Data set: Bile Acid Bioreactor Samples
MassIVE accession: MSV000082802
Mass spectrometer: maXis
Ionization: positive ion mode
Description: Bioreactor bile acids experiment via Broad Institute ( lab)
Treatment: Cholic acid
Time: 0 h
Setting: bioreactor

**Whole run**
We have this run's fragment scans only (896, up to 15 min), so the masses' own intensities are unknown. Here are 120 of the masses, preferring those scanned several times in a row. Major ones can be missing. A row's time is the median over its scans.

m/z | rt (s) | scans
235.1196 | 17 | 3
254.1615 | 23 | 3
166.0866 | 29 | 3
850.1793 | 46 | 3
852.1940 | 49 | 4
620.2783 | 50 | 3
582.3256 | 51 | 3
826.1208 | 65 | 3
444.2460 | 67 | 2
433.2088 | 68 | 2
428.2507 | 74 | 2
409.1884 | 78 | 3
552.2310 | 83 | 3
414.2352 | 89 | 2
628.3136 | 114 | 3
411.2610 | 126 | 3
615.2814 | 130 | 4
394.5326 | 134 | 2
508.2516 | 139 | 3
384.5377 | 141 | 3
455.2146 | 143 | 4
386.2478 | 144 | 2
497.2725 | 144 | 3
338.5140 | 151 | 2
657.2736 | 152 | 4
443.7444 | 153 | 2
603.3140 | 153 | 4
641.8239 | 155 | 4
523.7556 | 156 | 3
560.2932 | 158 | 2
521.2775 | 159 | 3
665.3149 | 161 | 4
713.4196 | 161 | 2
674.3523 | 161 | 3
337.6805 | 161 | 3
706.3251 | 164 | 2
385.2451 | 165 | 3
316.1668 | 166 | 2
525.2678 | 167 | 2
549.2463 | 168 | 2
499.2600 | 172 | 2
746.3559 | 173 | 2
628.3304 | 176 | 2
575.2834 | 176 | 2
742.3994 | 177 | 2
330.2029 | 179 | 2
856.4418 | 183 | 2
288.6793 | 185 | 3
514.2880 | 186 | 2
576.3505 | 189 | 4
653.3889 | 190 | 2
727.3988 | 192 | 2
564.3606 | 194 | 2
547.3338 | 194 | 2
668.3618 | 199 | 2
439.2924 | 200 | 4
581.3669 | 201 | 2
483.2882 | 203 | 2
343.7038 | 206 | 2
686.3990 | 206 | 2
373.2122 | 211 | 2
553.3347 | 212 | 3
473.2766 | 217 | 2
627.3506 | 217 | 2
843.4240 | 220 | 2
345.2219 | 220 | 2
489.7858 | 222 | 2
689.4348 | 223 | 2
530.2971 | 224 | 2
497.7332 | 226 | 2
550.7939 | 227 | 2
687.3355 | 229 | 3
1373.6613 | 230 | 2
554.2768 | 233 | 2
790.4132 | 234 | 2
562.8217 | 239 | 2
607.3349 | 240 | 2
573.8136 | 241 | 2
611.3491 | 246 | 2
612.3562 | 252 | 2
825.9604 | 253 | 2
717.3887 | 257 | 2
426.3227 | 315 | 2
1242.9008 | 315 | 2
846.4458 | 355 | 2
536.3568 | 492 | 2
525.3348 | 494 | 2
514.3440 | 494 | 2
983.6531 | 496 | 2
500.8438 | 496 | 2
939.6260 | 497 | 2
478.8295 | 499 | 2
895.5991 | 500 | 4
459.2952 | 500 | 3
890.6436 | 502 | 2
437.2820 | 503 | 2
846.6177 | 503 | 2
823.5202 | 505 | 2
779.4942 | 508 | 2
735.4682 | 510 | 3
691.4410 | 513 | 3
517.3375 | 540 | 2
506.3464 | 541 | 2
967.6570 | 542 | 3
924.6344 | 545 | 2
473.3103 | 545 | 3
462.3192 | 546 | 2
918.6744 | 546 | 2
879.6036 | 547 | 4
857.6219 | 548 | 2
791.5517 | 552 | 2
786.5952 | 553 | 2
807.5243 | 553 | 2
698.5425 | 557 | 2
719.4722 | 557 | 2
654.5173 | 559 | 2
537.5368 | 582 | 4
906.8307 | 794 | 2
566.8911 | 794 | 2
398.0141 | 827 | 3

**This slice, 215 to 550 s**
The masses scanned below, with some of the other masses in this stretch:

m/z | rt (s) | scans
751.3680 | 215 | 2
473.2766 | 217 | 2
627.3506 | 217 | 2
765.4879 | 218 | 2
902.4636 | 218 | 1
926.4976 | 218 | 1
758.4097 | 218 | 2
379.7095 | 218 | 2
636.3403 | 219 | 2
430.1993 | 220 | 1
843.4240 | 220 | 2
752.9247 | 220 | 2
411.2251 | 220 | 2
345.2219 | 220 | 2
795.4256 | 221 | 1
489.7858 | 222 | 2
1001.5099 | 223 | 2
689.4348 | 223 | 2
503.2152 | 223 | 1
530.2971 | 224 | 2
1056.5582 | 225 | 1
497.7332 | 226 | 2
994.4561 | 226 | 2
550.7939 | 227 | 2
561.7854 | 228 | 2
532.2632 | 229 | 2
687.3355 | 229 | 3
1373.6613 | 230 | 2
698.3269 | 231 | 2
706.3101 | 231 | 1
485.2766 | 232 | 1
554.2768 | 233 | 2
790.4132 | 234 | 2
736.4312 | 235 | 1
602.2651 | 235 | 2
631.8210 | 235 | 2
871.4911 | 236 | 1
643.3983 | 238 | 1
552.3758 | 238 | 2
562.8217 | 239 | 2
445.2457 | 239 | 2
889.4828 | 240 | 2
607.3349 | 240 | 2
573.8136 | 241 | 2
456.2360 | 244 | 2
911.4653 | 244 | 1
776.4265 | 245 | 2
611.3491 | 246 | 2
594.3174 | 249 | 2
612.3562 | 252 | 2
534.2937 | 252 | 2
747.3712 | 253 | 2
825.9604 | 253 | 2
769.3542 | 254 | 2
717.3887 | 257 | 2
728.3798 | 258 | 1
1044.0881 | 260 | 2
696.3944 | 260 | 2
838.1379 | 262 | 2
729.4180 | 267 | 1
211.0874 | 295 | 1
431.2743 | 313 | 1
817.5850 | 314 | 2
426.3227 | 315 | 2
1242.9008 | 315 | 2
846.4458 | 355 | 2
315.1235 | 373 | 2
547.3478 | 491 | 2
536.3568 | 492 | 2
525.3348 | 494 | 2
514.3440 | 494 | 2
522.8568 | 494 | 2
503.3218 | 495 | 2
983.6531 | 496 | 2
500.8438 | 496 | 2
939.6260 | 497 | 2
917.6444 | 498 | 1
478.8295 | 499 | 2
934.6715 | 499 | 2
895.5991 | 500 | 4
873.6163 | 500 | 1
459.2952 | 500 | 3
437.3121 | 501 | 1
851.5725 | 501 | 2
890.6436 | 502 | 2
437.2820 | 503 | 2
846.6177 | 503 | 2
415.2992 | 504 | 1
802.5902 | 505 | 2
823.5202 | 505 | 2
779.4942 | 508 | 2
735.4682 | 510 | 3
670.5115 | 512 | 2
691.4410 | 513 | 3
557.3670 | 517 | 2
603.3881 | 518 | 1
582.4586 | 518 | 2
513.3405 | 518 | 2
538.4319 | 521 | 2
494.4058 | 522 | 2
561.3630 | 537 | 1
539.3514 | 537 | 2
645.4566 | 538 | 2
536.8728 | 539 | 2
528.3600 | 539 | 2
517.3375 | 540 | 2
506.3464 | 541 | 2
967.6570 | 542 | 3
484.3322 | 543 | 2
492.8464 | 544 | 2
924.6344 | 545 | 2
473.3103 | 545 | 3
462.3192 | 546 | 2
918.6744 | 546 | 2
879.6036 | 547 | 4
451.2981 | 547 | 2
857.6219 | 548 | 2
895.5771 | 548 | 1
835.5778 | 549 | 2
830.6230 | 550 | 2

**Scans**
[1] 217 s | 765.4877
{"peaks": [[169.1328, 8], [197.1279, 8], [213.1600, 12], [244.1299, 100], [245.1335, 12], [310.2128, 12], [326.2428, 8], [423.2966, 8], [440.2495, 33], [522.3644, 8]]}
C37H65N8O9+; most likely C37H64N8O9 as [M+H]+. No structure assigned.
Assigned peaks: 213.1600 C11H21N2O2+ | 197.1279 C10H17N2O2+ | 169.1328 C9H17N2O+

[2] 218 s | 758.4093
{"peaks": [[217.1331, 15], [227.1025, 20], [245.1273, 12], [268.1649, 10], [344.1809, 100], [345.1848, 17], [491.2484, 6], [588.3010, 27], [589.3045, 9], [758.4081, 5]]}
C37H56N7O10+; most likely C37H55N7O10 as [M+H]+. No structure assigned. Class: Carboxylic acids and derivatives.
Assigned peaks: 758.4081 C37H56N7O10+ (precursor) | 268.1649 C13H22N3O3+ | 245.1273 C14H17N2O2+ | 217.1331 C13H17N2O+
Possible structures for C37H55N7O10 [M+H]+ (probability): 0.22 CC(NC(=O)C(N)C(C)C)C(=O)N1CCCC1C(=O)NC(Cc1ccccc1)C(=O)N1CCCC1C(=O)NC(CCC(=O)O)C(=O)NC(C(=O)O)C(C)C (in silico) | 0.78 something else

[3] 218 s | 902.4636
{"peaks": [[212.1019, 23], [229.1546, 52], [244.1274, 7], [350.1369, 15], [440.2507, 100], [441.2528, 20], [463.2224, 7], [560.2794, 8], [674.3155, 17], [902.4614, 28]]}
C42H64N9O13+; most likely C42H63N9O13 as [M+H]+. No structure assigned.
Assigned peaks: 902.4614 C42H64N9O13+ (precursor) | 229.1546 C11H21N2O3+

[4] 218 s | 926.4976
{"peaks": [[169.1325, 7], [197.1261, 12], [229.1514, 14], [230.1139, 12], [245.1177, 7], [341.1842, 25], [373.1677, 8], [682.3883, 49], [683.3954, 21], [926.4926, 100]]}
C45H68N9O12+; most likely C45H67N9O12 as [M+H]+. No structure assigned. A better scan would help confirm this.
Assigned peaks: 926.4926 C45H68N9O12+ (precursor) | 169.1325 C9H17N2O+

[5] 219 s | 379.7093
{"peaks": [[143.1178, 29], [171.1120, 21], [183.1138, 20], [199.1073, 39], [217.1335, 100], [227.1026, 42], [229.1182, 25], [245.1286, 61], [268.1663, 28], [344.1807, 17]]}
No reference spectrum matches. No confident formula.

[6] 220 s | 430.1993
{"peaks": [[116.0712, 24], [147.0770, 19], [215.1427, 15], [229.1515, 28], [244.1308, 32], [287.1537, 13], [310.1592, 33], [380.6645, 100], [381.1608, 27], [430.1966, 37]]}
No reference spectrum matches. No confident formula. Small ions: 116.0712 C5H10NO2+.

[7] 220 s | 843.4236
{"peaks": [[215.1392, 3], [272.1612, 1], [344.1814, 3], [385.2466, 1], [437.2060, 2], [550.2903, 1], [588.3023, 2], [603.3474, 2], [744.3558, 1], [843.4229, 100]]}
C38H60N8NaO12+; most likely C38H60N8O12 as [M+Na]+. No structure assigned. This ion alone may not settle the call.

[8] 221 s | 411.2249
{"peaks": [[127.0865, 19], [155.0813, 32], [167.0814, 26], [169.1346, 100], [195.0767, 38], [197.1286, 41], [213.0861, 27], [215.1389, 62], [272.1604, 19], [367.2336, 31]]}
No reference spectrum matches. No confident formula. Precursor loses CO2 to 367.2336.

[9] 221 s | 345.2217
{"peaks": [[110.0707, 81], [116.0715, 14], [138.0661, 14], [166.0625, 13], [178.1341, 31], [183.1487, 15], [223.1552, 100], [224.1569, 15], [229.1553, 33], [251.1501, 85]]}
Probably not a sample metabolite as such: magnesium adduct ion, MgC13H34N2O5Na+.

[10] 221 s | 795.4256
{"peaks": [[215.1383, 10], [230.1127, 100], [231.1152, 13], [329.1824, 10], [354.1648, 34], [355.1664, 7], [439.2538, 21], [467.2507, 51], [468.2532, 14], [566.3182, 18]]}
C36H59N8O12+; most likely C36H58N8O12 as [M+H]+. No structure assigned.
Possible structures for C36H58N8O12 [M+H]+ (probability): 0.08 CCC(C)C(NC(=O)C(CCC(=O)O)NC(=O)C(CC(C)C)NC(=O)C1CCC(=O)N1)C(=O)NC(C(=O)N1CCCC1C(=O)NC(CC(N)=O)C(=O)O)C(C)C (in silico) | 0.03 CCC(C)C(NC(=O)C1CCC(=O)N1)C(=O)NC(CCC(=O)O)C(=O)NC(C(=O)NC(C(=O)N1CCCC1C(=O)NC(CC(N)=O)C(=O)O)C(C)C)C(C)CC (in silico) | 0.89 something else

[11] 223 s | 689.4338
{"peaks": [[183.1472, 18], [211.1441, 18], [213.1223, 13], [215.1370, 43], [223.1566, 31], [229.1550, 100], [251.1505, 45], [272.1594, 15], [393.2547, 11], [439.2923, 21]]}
Tentatively CC(C)CC(N)C(=O)NC(Cc1cnc[nH]1)C(=O)NC(CC(C)C)C(=O)N1CCCC1C(=O)NC(CC(C)C)C(=O)N1CCCC1C(=O)O or a related isomer (C34H56N8O7, [M+H]+).
Assigned peaks: 229.1550 C11H21N2O3+ | 211.1441 C11H19N2O2+

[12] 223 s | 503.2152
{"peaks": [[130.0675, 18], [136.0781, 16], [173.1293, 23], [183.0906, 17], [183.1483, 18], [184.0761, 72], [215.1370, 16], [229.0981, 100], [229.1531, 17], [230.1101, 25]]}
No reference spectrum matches. No confident formula.

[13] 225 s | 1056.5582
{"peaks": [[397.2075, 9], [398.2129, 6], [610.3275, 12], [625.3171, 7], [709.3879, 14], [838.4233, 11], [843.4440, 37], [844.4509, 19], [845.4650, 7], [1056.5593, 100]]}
Ion formula probably C46H78N11O17+.

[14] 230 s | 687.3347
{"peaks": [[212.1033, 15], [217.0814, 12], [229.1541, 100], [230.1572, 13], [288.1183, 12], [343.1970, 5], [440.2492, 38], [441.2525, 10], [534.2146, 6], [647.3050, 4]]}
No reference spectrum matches. No confident formula.

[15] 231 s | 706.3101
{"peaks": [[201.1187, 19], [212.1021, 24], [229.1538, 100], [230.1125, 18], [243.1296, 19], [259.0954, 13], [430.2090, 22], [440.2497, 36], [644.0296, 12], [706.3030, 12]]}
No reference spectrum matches. No confident formula.

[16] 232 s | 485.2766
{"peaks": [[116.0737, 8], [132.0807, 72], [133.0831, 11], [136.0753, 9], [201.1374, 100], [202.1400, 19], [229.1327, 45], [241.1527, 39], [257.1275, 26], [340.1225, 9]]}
Ion formula probably C26H37N4O5+.
Assigned peaks: 257.1275 C15H17N2O2+ | 229.1327 C14H17N2O+ | 201.1374 C13H17N2+ | 136.0753 C8H10NO+ | 132.0807 C9H10N+

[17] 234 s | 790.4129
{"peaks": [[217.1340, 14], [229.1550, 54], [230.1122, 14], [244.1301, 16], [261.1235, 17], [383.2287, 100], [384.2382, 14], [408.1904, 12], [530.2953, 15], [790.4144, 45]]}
Tentatively CCC(C)C(NC(=O)C1CCCN1C(=O)CNC(=O)C1CCCN1C(=O)C(Cc1ccccc1)NC(=O)C1CCCN1C(=O)C(N)Cc1ccc(O)cc1)C(=O)O or a related isomer (C41H55N7O9, [M+H]+).
Assigned peaks: 790.4144 C41H56N7O9+ (precursor) | 261.1235 C14H17N2O3+ | 229.1550 C11H21N2O3+ | 217.1340 C13H17N2O+
Possible structures for C41H55N7O9 [M+H]+ (probability): 0.40 CCC(C)C(NC(=O)C1CCCN1C(=O)CNC(=O)C1CCCN1C(=O)C(Cc1ccccc1)NC(=O)C1CCCN1C(=O)C(N)Cc1ccc(O)cc1)C(=O)O | 0.04 CC(C)CC(NC(=O)C1CCCN1C(=O)CNC(=O)C1CCCN1C(=O)C(Cc1ccccc1)NC(=O)C1CCCN1C(=O)C(N)Cc1ccc(O)cc1)C(=O)O (in silico) | 0.56 something else

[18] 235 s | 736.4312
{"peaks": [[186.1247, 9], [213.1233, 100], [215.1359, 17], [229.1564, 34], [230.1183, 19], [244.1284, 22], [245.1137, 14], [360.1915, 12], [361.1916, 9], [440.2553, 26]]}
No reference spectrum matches. No confident formula.

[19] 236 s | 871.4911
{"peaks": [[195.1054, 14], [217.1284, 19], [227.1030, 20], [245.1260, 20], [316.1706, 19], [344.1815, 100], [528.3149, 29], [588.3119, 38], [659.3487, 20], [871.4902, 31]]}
Ion formula probably C43H67N8O11+. A better scan would help confirm this.
Assigned peaks: 871.4902 C43H67N8O11+ (precursor) | 217.1284 C8H17N4O3+

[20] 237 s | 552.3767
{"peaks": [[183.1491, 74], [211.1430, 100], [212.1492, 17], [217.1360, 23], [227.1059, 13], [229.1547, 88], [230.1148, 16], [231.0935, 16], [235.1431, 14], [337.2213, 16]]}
C28H50N5O6+; most likely C28H49N5O6 as [M+H]+. No structure assigned.
Assigned peaks: 337.2213 C17H29N4O3+ | 235.1431 C13H19N2O2+ | 231.0935 C16H11N2+ | 229.1547 C11H21N2O3+ | 227.1059 C15H15O2+ | 211.1430 C11H19N2O2+ | 183.1491 C10H19N2O+
Possible structures for C28H49N5O6 [M+H]+ (probability): 0.11 CC(C)CC(N)C(=O)N1CCCC1C(=O)NC(CC(C)C)C(=O)N1CCCC1C(=O)NC(CC(C)C)C(=O)O | 0.04 CCC(C)C(N)C(=O)N1CCCC1C(=O)NC(C(=O)N1CCCC1C(=O)NC(C(=O)O)C(C)CC)C(C)CC (in silico) | 0.85 something else

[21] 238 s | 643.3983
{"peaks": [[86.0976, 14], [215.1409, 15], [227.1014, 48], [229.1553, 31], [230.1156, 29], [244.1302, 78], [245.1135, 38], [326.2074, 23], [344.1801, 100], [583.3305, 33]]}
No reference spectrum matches. No confident formula. Small ions: 86.0976 C5H12N+.

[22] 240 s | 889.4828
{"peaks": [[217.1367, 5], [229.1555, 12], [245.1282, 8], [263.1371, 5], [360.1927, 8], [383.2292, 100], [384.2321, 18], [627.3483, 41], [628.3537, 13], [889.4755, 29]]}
Tentatively CCC(C)C(NC(=O)C1CCCN1C(=O)CNC(=O)C1CCCN1C(=O)C(Cc1ccccc1)NC(=O)C1CCCN1C(=O)C(Cc1ccc(O)cc1)NC(=O)C(N)C(C)C)C(=O)O or a related isomer (C46H64N8O10, [M+H]+). Class: Carboxylic acids and derivatives.
Possible structures for C46H64N8O10 [M+H]+ (probability): 0.38 CCC(C)C(NC(=O)C1CCCN1C(=O)CNC(=O)C1CCCN1C(=O)C(Cc1ccccc1)NC(=O)C1CCCN1C(=O)C(Cc1ccc(O)cc1)NC(=O)C(N)C(C)C)C(=O)O | 0.62 something else

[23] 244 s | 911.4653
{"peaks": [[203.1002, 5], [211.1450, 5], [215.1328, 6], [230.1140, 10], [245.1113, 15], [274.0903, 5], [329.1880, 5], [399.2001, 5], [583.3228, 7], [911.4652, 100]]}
Elutes with scan 22, and together they fit one molecule, C46H64N8O10, as [M+H]+ there and [M+Na]+ here. Tentatively CCC(C)C(NC(=O)C1CCCN1C(=O)CNC(=O)C1CCCN1C(=O)C(Cc1ccccc1)NC(=O)C1CCCN1C(=O)C(Cc1ccc(O)cc1)NC(=O)C(N)C(C)C)C(=O)O or a related isomer (C46H64N8O10, [M+Na]+). Class: Carboxylic acids and derivatives. This ion alone may not settle the call.

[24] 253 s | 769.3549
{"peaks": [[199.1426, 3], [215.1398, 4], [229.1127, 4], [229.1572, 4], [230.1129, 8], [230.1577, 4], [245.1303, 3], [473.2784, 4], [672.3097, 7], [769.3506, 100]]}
C39H50N6NaO9+; most likely C39H50N6O9 as [M+Na]+. No structure assigned. Class: Polypeptides. This ion alone may not settle the call.
Assigned peaks: 769.3506 C39H50N6NaO9+ (precursor) | 230.1577 C7H21N5NaO2+

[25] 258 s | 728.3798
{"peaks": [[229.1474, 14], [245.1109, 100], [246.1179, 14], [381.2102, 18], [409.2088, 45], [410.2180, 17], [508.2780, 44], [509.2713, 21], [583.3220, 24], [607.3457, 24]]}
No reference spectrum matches. Formula candidates: C36H59NO12P+ 0.17.

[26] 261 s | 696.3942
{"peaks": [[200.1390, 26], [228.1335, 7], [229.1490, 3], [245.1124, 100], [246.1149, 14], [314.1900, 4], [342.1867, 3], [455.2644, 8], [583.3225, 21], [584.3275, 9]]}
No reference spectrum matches. No confident formula.

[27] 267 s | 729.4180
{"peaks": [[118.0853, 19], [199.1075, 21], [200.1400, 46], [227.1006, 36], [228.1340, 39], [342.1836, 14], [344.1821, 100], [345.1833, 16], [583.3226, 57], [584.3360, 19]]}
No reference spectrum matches. No confident formula. Small ions: 118.0853 C5H12NO2+.

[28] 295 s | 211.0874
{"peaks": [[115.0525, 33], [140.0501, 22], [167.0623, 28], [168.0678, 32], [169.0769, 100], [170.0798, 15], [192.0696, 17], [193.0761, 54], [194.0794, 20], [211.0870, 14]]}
Tentatively 1-acetyl beta carboline, CC(=O)c1nccc2c1[nH]c1ccccc12 or a related isomer (C13H10N2O, [M+H]+). A better scan would help confirm this.
Assigned peaks: 211.0870 C13H11N2O+ (precursor) | 193.0761 C13H9N2+ | 169.0769 C11H9N2+ | 140.0501 C10H6N+ | 115.0525 C9H7+
Possible structures for C13H10N2O [M+H]+ (probability): 0.43 1-acetyl beta carboline, CC(=O)c1nccc2c1[nH]c1ccccc12 | 0.05 1-(1H-perimidin-2-yl)ethanone, CC(=O)C1=Nc2cccc3cccc(c23)N1 | 0.03 1-(9H-pyrido[3,4-b]indol-4-yl)ethanone, CC(=O)c1cncc2[nH]c3ccccc3c12 | 0.49 something else

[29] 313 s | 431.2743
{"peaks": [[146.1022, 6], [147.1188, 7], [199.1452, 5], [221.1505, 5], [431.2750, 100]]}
Ion formula probably C24H40NaO5+. This ion alone may not settle the call.

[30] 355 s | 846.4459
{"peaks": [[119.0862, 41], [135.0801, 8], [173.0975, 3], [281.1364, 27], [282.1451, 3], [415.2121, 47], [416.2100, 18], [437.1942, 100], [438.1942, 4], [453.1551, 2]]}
Ion formula probably C48H64NO12+. This ion alone may not settle the call.
Assigned peaks: 437.1942 C26H29O6+ | 281.1364 C15H21O5+ | 135.0801 C9H11O+ | 119.0862 C9H11+

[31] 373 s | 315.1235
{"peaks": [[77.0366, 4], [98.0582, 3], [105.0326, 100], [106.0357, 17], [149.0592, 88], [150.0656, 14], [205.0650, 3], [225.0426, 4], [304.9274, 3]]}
[M+H]+ of C18H18O5, probably Diethylene glycol dibenzoate, O=C(OCCOCCOC(=O)c1ccccc1)c1ccccc1.
Assigned peaks: 149.0592 C9H9O2+ | 105.0326 C7H5O+ benzoyl
Possible structures for C18H18O5 [M+H]+ (probability): 0.82 Diethylene glycol dibenzoate, O=C(OCCOCCOC(=O)c1ccccc1)c1ccccc1 | 0.18 something else

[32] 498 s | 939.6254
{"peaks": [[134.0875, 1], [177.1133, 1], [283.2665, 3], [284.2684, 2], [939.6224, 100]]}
Ion formula probably C50H93NaO12P+. This ion alone may not settle the call.

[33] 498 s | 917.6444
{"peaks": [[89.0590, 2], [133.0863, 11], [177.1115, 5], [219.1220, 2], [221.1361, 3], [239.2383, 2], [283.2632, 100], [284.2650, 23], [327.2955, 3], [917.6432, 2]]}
Ion formula probably C50H94O12P+. This ion alone may not settle the call.
Assigned peaks: 917.6432 C50H94O12P+ (precursor) | 283.2632 C18H35O2+

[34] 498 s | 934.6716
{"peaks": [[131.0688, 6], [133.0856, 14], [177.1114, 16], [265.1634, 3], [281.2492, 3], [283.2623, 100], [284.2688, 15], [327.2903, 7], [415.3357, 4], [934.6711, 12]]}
Likely CCCCCCCCCCCCCCCC(=O)OCCOCCOCCOCCOCCOCCOCCOCCOCCOCCOCCOCCOCCOCCOCCO or a close isomer (C46H92O17, [M+NH4]+).
Assigned peaks: 934.6711 C46H96NO17+ (precursor) | 327.2903 C20H39O3+ | 283.2623 C18H35O2+ | 177.1114 C8H17O4+ | 133.0856 C6H13O3+ | 131.0688 C6H11O3+

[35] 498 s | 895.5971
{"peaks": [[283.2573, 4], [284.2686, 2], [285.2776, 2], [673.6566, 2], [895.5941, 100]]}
Ion formula probably C44H88NaO16+. A better scan would help confirm this.

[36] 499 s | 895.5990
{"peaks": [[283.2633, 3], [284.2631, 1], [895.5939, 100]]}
Tentatively CCCCCCCCCCCCCCCC(=O)OCCOCCOCCOCCOCCOCCOCCOCCOCCOCCOCCOCCOCCOCCO or a related isomer (C44H88O16, [M+Na]+). A better scan would help confirm this.
Assigned peaks: 895.5939 C44H88NaO16+ (precursor) | 283.2633 C18H35O2+

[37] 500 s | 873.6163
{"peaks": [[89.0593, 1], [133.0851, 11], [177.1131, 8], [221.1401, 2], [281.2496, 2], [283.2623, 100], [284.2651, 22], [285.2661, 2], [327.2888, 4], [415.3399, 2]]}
Appears at about the same time as scan 36, and together they fit one molecule, C44H88O16, as [M+Na]+ there and [M+H]+ here. Tentatively CCCCCCCCCCCCCCCC(=O)OCCOCCOCCOCCOCCOCCOCCOCCOCCOCCOCCOCCOCCOCCO or a related isomer (C44H88O16, [M+H]+).
Assigned peaks: 283.2623 C18H35O2+ | 177.1131 C8H17O4+ | 133.0851 C6H13O3+

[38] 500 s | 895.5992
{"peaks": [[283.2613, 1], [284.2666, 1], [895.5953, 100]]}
Tentatively CCCCCCCCCCCCCCCC(=O)OCCOCCOCCOCCOCCOCCOCCOCCOCCOCCOCCOCCOCCOCCO or a related isomer (C44H88O16, [M+Na]+). A better scan would help confirm this.
Assigned peaks: 895.5953 C44H88NaO16+ (precursor) | 283.2613 C18H35O2+

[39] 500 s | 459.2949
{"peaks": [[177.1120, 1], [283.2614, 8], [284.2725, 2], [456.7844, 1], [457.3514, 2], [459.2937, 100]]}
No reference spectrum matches. Formula candidates: C24H43O8+ 0.19. Precursor loses C6H8O6 to 283.2614.

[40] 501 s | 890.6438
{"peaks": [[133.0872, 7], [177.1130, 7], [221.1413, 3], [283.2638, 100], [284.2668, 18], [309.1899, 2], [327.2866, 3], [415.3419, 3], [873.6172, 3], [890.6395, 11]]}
Elutes with scan 36, and the two masses fit one molecule, C44H88O16, as [M+Na]+ there and [M+NH4]+ here. Likely CCCCCCCCCCCCCCCC(=O)OCCOCCOCCOCCOCCOCCOCCOCCOCCOCCOCCOCCOCCOCCO or a close isomer (C44H88O16, [M+NH4]+).
Assigned peaks: 890.6395 C44H92NO16+ (precursor) | 283.2638 C18H35O2+ | 177.1130 C8H17O4+ | 133.0872 C6H13O3+

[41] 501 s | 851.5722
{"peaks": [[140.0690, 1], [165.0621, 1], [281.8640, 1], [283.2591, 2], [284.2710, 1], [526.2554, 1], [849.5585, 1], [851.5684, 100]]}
Tentatively CCCCCCCCCCCCCCCC(=O)OCCOCCOCCOCCOCCOCCOCCOCCOCCOCCOCCOCCOCCO or a related isomer (C42H84O15, [M+Na]+). This ion alone may not settle the call.
Assigned peaks: 851.5684 C42H84NaO15+ (precursor) | 283.2591 C18H35O2+

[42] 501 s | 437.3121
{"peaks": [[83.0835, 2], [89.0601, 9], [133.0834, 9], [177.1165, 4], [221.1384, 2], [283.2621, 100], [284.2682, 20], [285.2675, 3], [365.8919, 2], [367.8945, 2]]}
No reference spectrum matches. Formula candidates: C23H41N4O4+ 0.13. Small ions: 89.0601 C4H9O2+.

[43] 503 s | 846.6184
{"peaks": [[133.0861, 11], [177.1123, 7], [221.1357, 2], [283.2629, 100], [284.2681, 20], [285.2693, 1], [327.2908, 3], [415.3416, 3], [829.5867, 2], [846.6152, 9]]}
Elutes with scan 41, and together they fit one molecule, C42H84O15, as [M+Na]+ there and [M+NH4]+ here. Likely CCCCCCCCCCCCCCCC(=O)OCCOCCOCCOCCOCCOCCOCCOCCOCCOCCOCCOCCOCCO or a close isomer (C42H84O15, [M+NH4]+). Class: Fatty Acyls.
Assigned peaks: 846.6152 C42H88NO15+ (precursor) | 283.2629 C18H35O2+ | 177.1123 C8H17O4+ | 133.0861 C6H13O3+

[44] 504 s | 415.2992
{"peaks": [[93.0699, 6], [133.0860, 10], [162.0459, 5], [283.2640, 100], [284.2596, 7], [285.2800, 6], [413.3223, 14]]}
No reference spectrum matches. Formula candidates: C23H44O4P+ 0.59. Top candidate: [M+H]+ of C23H43O4P.

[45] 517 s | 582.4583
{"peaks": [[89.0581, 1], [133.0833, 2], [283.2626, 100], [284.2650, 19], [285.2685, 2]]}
Likely CCCCCCCCCCCCCCCC(=O)OCCOCCOCCOCCOCCOCCOCCO or a close isomer (C30H60O9, [M+NH4]+). Class: Fatty Acyls.
Assigned peaks: 283.2626 C18H35O2+

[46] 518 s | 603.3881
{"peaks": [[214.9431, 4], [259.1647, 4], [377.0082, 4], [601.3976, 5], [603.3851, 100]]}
Appears at about the same time as scan 45, and together they fit one molecule, C30H60O9, as [M+NH4]+ there and [M+K]+ here. That would make the ion C30H60KO9+.

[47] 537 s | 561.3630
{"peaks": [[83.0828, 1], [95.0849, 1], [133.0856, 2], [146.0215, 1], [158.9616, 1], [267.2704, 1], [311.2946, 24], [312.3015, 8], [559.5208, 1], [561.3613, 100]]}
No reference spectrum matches. Formula candidates: C29H53O10+ 0.23; C26H55N2NaO7P+ 0.19.

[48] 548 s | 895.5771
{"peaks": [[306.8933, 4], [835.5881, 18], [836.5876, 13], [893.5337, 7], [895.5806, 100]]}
Ion formula probably C44H88KO15+. This ion alone may not settle the call.

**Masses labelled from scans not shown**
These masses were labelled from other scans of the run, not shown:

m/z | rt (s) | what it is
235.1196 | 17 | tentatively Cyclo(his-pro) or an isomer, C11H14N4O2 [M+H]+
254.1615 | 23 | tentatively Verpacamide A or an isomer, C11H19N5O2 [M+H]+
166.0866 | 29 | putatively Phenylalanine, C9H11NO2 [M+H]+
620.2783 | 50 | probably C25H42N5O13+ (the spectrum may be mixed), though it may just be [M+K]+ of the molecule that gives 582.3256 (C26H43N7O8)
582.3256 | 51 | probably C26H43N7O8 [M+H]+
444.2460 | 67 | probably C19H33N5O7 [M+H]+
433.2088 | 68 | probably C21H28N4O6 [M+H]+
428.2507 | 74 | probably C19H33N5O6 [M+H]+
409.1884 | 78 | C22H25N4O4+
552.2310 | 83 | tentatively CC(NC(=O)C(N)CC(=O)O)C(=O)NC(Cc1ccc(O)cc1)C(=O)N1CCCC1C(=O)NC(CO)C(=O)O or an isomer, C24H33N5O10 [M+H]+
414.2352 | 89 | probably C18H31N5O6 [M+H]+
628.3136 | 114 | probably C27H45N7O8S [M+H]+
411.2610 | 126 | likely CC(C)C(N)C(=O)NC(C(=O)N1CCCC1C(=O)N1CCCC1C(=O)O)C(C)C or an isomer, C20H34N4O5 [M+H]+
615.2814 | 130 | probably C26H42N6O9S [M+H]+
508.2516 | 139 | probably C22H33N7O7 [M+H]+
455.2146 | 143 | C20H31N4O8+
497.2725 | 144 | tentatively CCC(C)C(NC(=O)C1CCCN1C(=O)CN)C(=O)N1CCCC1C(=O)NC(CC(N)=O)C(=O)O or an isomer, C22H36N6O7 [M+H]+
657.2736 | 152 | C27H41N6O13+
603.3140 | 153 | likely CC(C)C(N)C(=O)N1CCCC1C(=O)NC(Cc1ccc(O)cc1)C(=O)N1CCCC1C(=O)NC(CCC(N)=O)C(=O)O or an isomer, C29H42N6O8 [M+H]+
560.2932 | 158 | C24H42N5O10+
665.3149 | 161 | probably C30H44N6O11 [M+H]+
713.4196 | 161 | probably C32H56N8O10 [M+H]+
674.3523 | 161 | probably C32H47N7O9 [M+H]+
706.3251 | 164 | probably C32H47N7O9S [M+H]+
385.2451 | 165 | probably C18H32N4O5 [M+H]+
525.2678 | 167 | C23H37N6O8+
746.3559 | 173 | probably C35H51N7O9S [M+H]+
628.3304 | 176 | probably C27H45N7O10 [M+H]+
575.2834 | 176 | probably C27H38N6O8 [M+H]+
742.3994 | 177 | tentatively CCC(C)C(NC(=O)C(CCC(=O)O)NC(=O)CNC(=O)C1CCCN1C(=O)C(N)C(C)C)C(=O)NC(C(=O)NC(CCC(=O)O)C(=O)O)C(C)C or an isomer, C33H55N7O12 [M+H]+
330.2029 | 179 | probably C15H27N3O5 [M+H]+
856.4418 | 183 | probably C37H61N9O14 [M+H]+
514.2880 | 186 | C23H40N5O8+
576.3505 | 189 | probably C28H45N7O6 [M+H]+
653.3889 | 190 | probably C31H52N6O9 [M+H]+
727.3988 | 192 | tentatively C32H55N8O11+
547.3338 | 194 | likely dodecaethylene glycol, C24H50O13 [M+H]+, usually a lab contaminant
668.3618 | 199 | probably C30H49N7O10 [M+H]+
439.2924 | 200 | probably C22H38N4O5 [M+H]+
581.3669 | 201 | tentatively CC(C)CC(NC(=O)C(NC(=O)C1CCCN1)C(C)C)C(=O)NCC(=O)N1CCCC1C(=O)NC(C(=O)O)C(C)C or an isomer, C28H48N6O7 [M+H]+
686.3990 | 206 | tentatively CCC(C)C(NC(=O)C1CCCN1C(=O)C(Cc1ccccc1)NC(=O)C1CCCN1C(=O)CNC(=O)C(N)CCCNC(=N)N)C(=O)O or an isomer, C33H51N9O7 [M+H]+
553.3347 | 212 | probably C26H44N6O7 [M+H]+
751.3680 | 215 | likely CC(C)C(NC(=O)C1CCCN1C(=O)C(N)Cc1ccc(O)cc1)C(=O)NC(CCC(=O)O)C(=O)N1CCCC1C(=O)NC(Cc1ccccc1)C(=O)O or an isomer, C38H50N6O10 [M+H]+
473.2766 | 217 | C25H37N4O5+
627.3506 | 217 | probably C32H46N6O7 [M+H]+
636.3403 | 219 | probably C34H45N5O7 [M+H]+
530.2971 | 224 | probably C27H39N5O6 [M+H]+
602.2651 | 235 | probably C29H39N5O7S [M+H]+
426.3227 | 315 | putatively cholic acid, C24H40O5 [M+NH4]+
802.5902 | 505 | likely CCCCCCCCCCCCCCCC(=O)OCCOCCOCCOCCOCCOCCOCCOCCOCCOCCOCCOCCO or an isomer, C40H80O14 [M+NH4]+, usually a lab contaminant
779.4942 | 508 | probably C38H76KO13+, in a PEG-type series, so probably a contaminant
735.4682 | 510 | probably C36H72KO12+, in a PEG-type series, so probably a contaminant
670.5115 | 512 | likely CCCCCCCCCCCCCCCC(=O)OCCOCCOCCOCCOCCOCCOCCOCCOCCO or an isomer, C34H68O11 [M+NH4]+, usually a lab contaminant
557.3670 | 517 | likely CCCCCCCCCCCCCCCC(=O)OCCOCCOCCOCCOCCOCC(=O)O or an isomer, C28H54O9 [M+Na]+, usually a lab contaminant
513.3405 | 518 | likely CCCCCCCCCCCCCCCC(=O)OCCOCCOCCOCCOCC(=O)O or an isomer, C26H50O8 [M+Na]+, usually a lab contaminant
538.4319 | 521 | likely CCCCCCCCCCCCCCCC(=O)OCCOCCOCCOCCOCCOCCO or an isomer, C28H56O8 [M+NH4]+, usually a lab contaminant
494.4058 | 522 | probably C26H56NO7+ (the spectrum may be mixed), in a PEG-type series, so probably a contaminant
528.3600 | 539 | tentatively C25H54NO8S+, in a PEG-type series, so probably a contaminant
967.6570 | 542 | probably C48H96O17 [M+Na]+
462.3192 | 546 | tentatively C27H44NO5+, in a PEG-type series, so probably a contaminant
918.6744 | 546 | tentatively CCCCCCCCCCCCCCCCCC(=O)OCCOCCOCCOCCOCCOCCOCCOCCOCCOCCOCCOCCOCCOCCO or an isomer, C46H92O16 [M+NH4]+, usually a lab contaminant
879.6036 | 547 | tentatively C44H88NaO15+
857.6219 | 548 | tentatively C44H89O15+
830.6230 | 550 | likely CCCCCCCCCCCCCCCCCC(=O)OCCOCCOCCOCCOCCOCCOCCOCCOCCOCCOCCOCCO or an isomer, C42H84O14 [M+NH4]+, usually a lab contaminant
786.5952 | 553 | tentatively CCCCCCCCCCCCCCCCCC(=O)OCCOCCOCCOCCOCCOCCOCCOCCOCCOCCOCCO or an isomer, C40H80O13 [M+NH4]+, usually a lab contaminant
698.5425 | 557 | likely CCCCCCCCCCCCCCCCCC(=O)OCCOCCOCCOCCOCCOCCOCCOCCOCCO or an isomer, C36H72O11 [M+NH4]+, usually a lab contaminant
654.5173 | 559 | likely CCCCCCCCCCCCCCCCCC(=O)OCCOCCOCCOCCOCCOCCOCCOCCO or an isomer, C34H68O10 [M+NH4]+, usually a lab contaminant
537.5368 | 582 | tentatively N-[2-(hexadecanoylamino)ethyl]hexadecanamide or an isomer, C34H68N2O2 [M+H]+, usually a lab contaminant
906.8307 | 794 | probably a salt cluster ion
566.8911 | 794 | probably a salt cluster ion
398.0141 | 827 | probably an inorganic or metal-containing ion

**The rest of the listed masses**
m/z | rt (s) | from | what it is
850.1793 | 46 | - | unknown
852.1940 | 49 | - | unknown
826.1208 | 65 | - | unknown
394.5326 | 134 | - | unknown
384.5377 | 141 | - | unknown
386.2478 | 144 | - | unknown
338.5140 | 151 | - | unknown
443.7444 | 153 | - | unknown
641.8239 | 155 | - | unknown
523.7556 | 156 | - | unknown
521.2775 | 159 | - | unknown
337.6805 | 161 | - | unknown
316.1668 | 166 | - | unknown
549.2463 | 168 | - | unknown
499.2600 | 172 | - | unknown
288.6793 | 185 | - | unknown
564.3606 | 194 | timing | probably [M+NH4]+ of the molecule that gives 547.3338 (likely dodecaethylene glycol), usually a lab contaminant
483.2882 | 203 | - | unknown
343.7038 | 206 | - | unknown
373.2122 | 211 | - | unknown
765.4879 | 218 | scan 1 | probably C37H64N8O9 [M+H]+
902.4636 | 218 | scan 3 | probably C42H63N9O13 [M+H]+
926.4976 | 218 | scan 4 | probably C45H67N9O12 [M+H]+
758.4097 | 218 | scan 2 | probably C37H55N7O10 [M+H]+
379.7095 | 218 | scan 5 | unknown
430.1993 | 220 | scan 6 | unknown
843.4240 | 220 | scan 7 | probably C38H60N8O12 [M+Na]+
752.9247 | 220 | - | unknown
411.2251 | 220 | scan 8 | unknown
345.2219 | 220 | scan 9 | probably a magnesium adduct ion
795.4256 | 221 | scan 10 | probably C36H58N8O12 [M+H]+
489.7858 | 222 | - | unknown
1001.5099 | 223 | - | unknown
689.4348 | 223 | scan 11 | tentatively CC(C)CC(N)C(=O)NC(Cc1cnc[nH]1)C(=O)NC(CC(C)C)C(=O)N1CCCC1C(=O)NC(CC(C)C)C(=O)N1CCCC1C(=O)O or an isomer, C34H56N8O7 [M+H]+
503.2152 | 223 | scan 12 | unknown
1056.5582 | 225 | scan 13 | tentatively C46H78N11O17+
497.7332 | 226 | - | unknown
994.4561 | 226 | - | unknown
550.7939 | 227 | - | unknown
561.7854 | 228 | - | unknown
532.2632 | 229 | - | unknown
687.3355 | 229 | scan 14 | unknown
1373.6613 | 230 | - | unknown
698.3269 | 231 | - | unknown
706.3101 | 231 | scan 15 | unknown
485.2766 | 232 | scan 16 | tentatively C26H37N4O5+
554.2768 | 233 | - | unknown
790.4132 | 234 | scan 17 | tentatively CCC(C)C(NC(=O)C1CCCN1C(=O)CNC(=O)C1CCCN1C(=O)C(Cc1ccccc1)NC(=O)C1CCCN1C(=O)C(N)Cc1ccc(O)cc1)C(=O)O or an isomer, C41H55N7O9 [M+H]+
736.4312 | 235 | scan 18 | unknown
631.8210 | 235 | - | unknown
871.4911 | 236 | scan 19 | tentatively C43H67N8O11+
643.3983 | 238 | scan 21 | unknown
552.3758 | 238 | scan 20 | probably C28H49N5O6 [M+H]+
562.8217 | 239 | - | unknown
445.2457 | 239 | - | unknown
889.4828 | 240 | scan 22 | tentatively CCC(C)C(NC(=O)C1CCCN1C(=O)CNC(=O)C1CCCN1C(=O)C(Cc1ccccc1)NC(=O)C1CCCN1C(=O)C(Cc1ccc(O)cc1)NC(=O)C(N)C(C)C)C(=O)O or an isomer, C46H64N8O10 [M+H]+
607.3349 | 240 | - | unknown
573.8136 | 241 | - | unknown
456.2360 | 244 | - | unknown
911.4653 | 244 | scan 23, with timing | probably [M+Na]+ of the molecule that gives 889.4828 (C46H64N8O10)
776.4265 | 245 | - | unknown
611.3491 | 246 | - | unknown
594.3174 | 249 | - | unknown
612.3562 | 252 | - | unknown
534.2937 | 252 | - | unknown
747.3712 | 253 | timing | probably [M+H]+ of the molecule that gives 769.3542 (C39H50N6O9)
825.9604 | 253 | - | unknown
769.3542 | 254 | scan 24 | probably C39H50N6O9 [M+Na]+
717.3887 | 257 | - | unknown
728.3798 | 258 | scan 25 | unknown
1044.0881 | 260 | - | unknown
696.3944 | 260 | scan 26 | unknown
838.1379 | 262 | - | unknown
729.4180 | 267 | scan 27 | unknown
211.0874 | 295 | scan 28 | tentatively 1-acetyl beta carboline or an isomer, C13H10N2O [M+H]+
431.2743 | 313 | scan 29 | tentatively C24H40NaO5+
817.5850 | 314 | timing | probably [2M+H]+ of the molecule that gives 426.3227 (putatively cholic acid)
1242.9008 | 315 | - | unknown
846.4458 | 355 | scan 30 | tentatively C48H64NO12+
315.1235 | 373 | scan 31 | likely Diethylene glycol dibenzoate, C18H18O5 [M+H]+, usually a lab contaminant
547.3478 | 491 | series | likely an ethoxylated polymer, in a series with steps of C2H4O
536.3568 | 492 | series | likely an ethoxylated polymer, in a series with steps of C2H4O
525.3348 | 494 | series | likely an ethoxylated polymer, in a series with steps of C2H4O
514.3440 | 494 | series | likely an ethoxylated polymer, in a series with steps of C2H4O
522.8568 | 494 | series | likely an ethoxylated polymer, in a series with steps of C2H4O
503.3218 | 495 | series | likely an ethoxylated polymer, in a series with steps of C2H4O
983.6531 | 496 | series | likely an ethoxylated polymer, in a series with steps of C2H4O
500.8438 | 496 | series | likely an ethoxylated polymer, in a series with steps of C2H4O
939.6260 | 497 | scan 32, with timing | tentatively C50H93NaO12P+, though it may just be [M+Na]+ of the molecule that gives 934.6715 (C46H92O17), usually a lab contaminant
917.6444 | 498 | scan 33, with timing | tentatively C50H94O12P+, though it may just be [M+H]+ of the molecule that gives 934.6715 (C46H92O17), usually a lab contaminant
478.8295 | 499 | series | likely an ethoxylated polymer, in a series with steps of C2H4O
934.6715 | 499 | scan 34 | likely CCCCCCCCCCCCCCCC(=O)OCCOCCOCCOCCOCCOCCOCCOCCOCCOCCOCCOCCOCCOCCOCCO or an isomer, C46H92O17 [M+NH4]+, usually a lab contaminant
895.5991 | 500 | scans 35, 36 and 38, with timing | probably [M+Na]+ of the molecule that gives 890.6436 (C44H88O16), usually a lab contaminant
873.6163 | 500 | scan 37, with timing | probably [M+H]+ of the molecule that gives 890.6436 (C44H88O16), usually a lab contaminant
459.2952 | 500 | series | likely an ethoxylated polymer, in a series with steps of C2H4O
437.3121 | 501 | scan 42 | unknown
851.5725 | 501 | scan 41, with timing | probably [M+Na]+ of the molecule that gives 846.6177 (C42H84O15), usually a lab contaminant
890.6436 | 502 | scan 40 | likely CCCCCCCCCCCCCCCC(=O)OCCOCCOCCOCCOCCOCCOCCOCCOCCOCCOCCOCCOCCOCCO or an isomer, C44H88O16 [M+NH4]+, usually a lab contaminant
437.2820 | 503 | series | likely an ethoxylated polymer, in a series with steps of C2H4O
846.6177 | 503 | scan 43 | likely CCCCCCCCCCCCCCCC(=O)OCCOCCOCCOCCOCCOCCOCCOCCOCCOCCOCCOCCOCCO or an isomer, C42H84O15 [M+NH4]+, usually a lab contaminant
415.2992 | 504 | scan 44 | unknown
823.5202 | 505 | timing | probably [M+K]+ of the molecule that gives 802.5902 (C40H80O14), usually a lab contaminant
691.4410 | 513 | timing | probably [M+K]+ of the molecule that gives 670.5115 (C34H68O11), usually a lab contaminant
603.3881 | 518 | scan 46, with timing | probably [M+K]+ of the molecule that gives 582.4586 (likely CCCCCCCCCCCCCCCC(=O)OCCOCCOCCOCCOCCOCCOCCO or an isomer), usually a lab contaminant
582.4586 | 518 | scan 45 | likely CCCCCCCCCCCCCCCC(=O)OCCOCCOCCOCCOCCOCCOCCO or an isomer, C30H60O9 [M+NH4]+, usually a lab contaminant
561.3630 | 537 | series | likely an ethoxylated polymer, in a series with steps of C2H4O
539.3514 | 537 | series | likely an ethoxylated polymer, in a series with steps of C2H4O
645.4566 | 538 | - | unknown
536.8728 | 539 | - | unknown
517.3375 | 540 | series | likely an ethoxylated polymer, in a series with steps of C2H4O
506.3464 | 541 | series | likely an ethoxylated polymer, in a series with steps of C2H4O
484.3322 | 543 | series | likely an ethoxylated polymer, in a series with steps of C2H4O
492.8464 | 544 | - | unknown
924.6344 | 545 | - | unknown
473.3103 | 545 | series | likely an ethoxylated polymer, in a series with steps of C2H4O
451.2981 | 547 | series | likely an ethoxylated polymer, in a series with steps of C2H4O
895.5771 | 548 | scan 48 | tentatively C44H88KO15+, in a PEG-type series, so probably a contaminant
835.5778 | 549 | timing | probably [M+Na]+ of the molecule that gives 830.6230 (C42H84O14), usually a lab contaminant
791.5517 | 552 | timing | probably [M+Na]+ of the molecule that gives 786.5952 (C40H80O13), usually a lab contaminant
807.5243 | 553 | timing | probably [M+K]+ of the molecule that gives 786.5952 (C40H80O13), usually a lab contaminant
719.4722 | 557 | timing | probably [M+K]+ of the molecule that gives 698.5425 (C36H72O11), usually a lab contaminant

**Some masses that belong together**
- At 194 s, 2 masses probably come from one molecule, likely dodecaethylene glycol (C24H50O13), usually a lab contaminant: 547.3338 [M+H]+ and 564.3606 [M+NH4]+.
- At 240 s, 2 masses probably come from one molecule, tentatively CCC(C)C(NC(=O)C1CCCN1C(=O)CNC(=O)C1CCCN1C(=O)C(Cc1ccccc1)NC(=O)C1CCCN1C(=O)C(Cc1ccc(O)cc1)NC(=O)C(N)C(C)C)C(=O)O or an isomer (C46H64N8O10): 889.4828 [M+H]+ and 911.4653 [M+Na]+.
- At 254 s, 2 masses probably come from one molecule, C39H50N6O9: 769.3542 [M+Na]+ and 747.3712 [M+H]+.
- At 315 s, 2 masses probably come from one molecule, putatively cholic acid (C24H40O5): 426.3227 [M+NH4]+ and 817.5850 [2M+H]+.
- At 502 s, 3 masses probably come from one molecule, likely CCCCCCCCCCCCCCCC(=O)OCCOCCOCCOCCOCCOCCOCCOCCOCCOCCOCCOCCOCCOCCO or an isomer (C44H88O16), usually a lab contaminant: 890.6436 [M+NH4]+, 873.6163 [M+H]+ and 895.5991 [M+Na]+.
- At 503 s, 2 masses probably come from one molecule, likely CCCCCCCCCCCCCCCC(=O)OCCOCCOCCOCCOCCOCCOCCOCCOCCOCCOCCOCCOCCO or an isomer (C42H84O15), usually a lab contaminant: 846.6177 [M+NH4]+ and 851.5725 [M+Na]+.
- At 505 s, 2 masses probably come from one molecule, likely CCCCCCCCCCCCCCCC(=O)OCCOCCOCCOCCOCCOCCOCCOCCOCCOCCOCCOCCO or an isomer (C40H80O14), usually a lab contaminant: 802.5902 [M+NH4]+ and 823.5202 [M+K]+.
- At 512 s, 2 masses probably come from one molecule, likely CCCCCCCCCCCCCCCC(=O)OCCOCCOCCOCCOCCOCCOCCOCCOCCO or an isomer (C34H68O11), usually a lab contaminant: 670.5115 [M+NH4]+ and 691.4410 [M+K]+.
- At 518 s, 2 masses probably come from one molecule, likely CCCCCCCCCCCCCCCC(=O)OCCOCCOCCOCCOCCOCCOCCO or an isomer (C30H60O9), usually a lab contaminant: 582.4586 [M+NH4]+ and 603.3881 [M+K]+.
- At 550 s, 2 masses probably come from one molecule, likely CCCCCCCCCCCCCCCCCC(=O)OCCOCCOCCOCCOCCOCCOCCOCCOCCOCCOCCOCCO or an isomer (C42H84O14), usually a lab contaminant: 830.6230 [M+NH4]+ and 835.5778 [M+Na]+.
- At 553 s, 3 masses probably come from one molecule, tentatively CCCCCCCCCCCCCCCCCC(=O)OCCOCCOCCOCCOCCOCCOCCOCCOCCOCCOCCO or an isomer (C40H80O13), usually a lab contaminant: 786.5952 [M+NH4]+, 791.5517 [M+Na]+ and 807.5243 [M+K]+.
- At 557 s, 2 masses probably come from one molecule, likely CCCCCCCCCCCCCCCCCC(=O)OCCOCCOCCOCCOCCOCCOCCOCCOCCO or an isomer (C36H72O11), usually a lab contaminant: 698.5425 [M+NH4]+ and 719.4722 [M+K]+.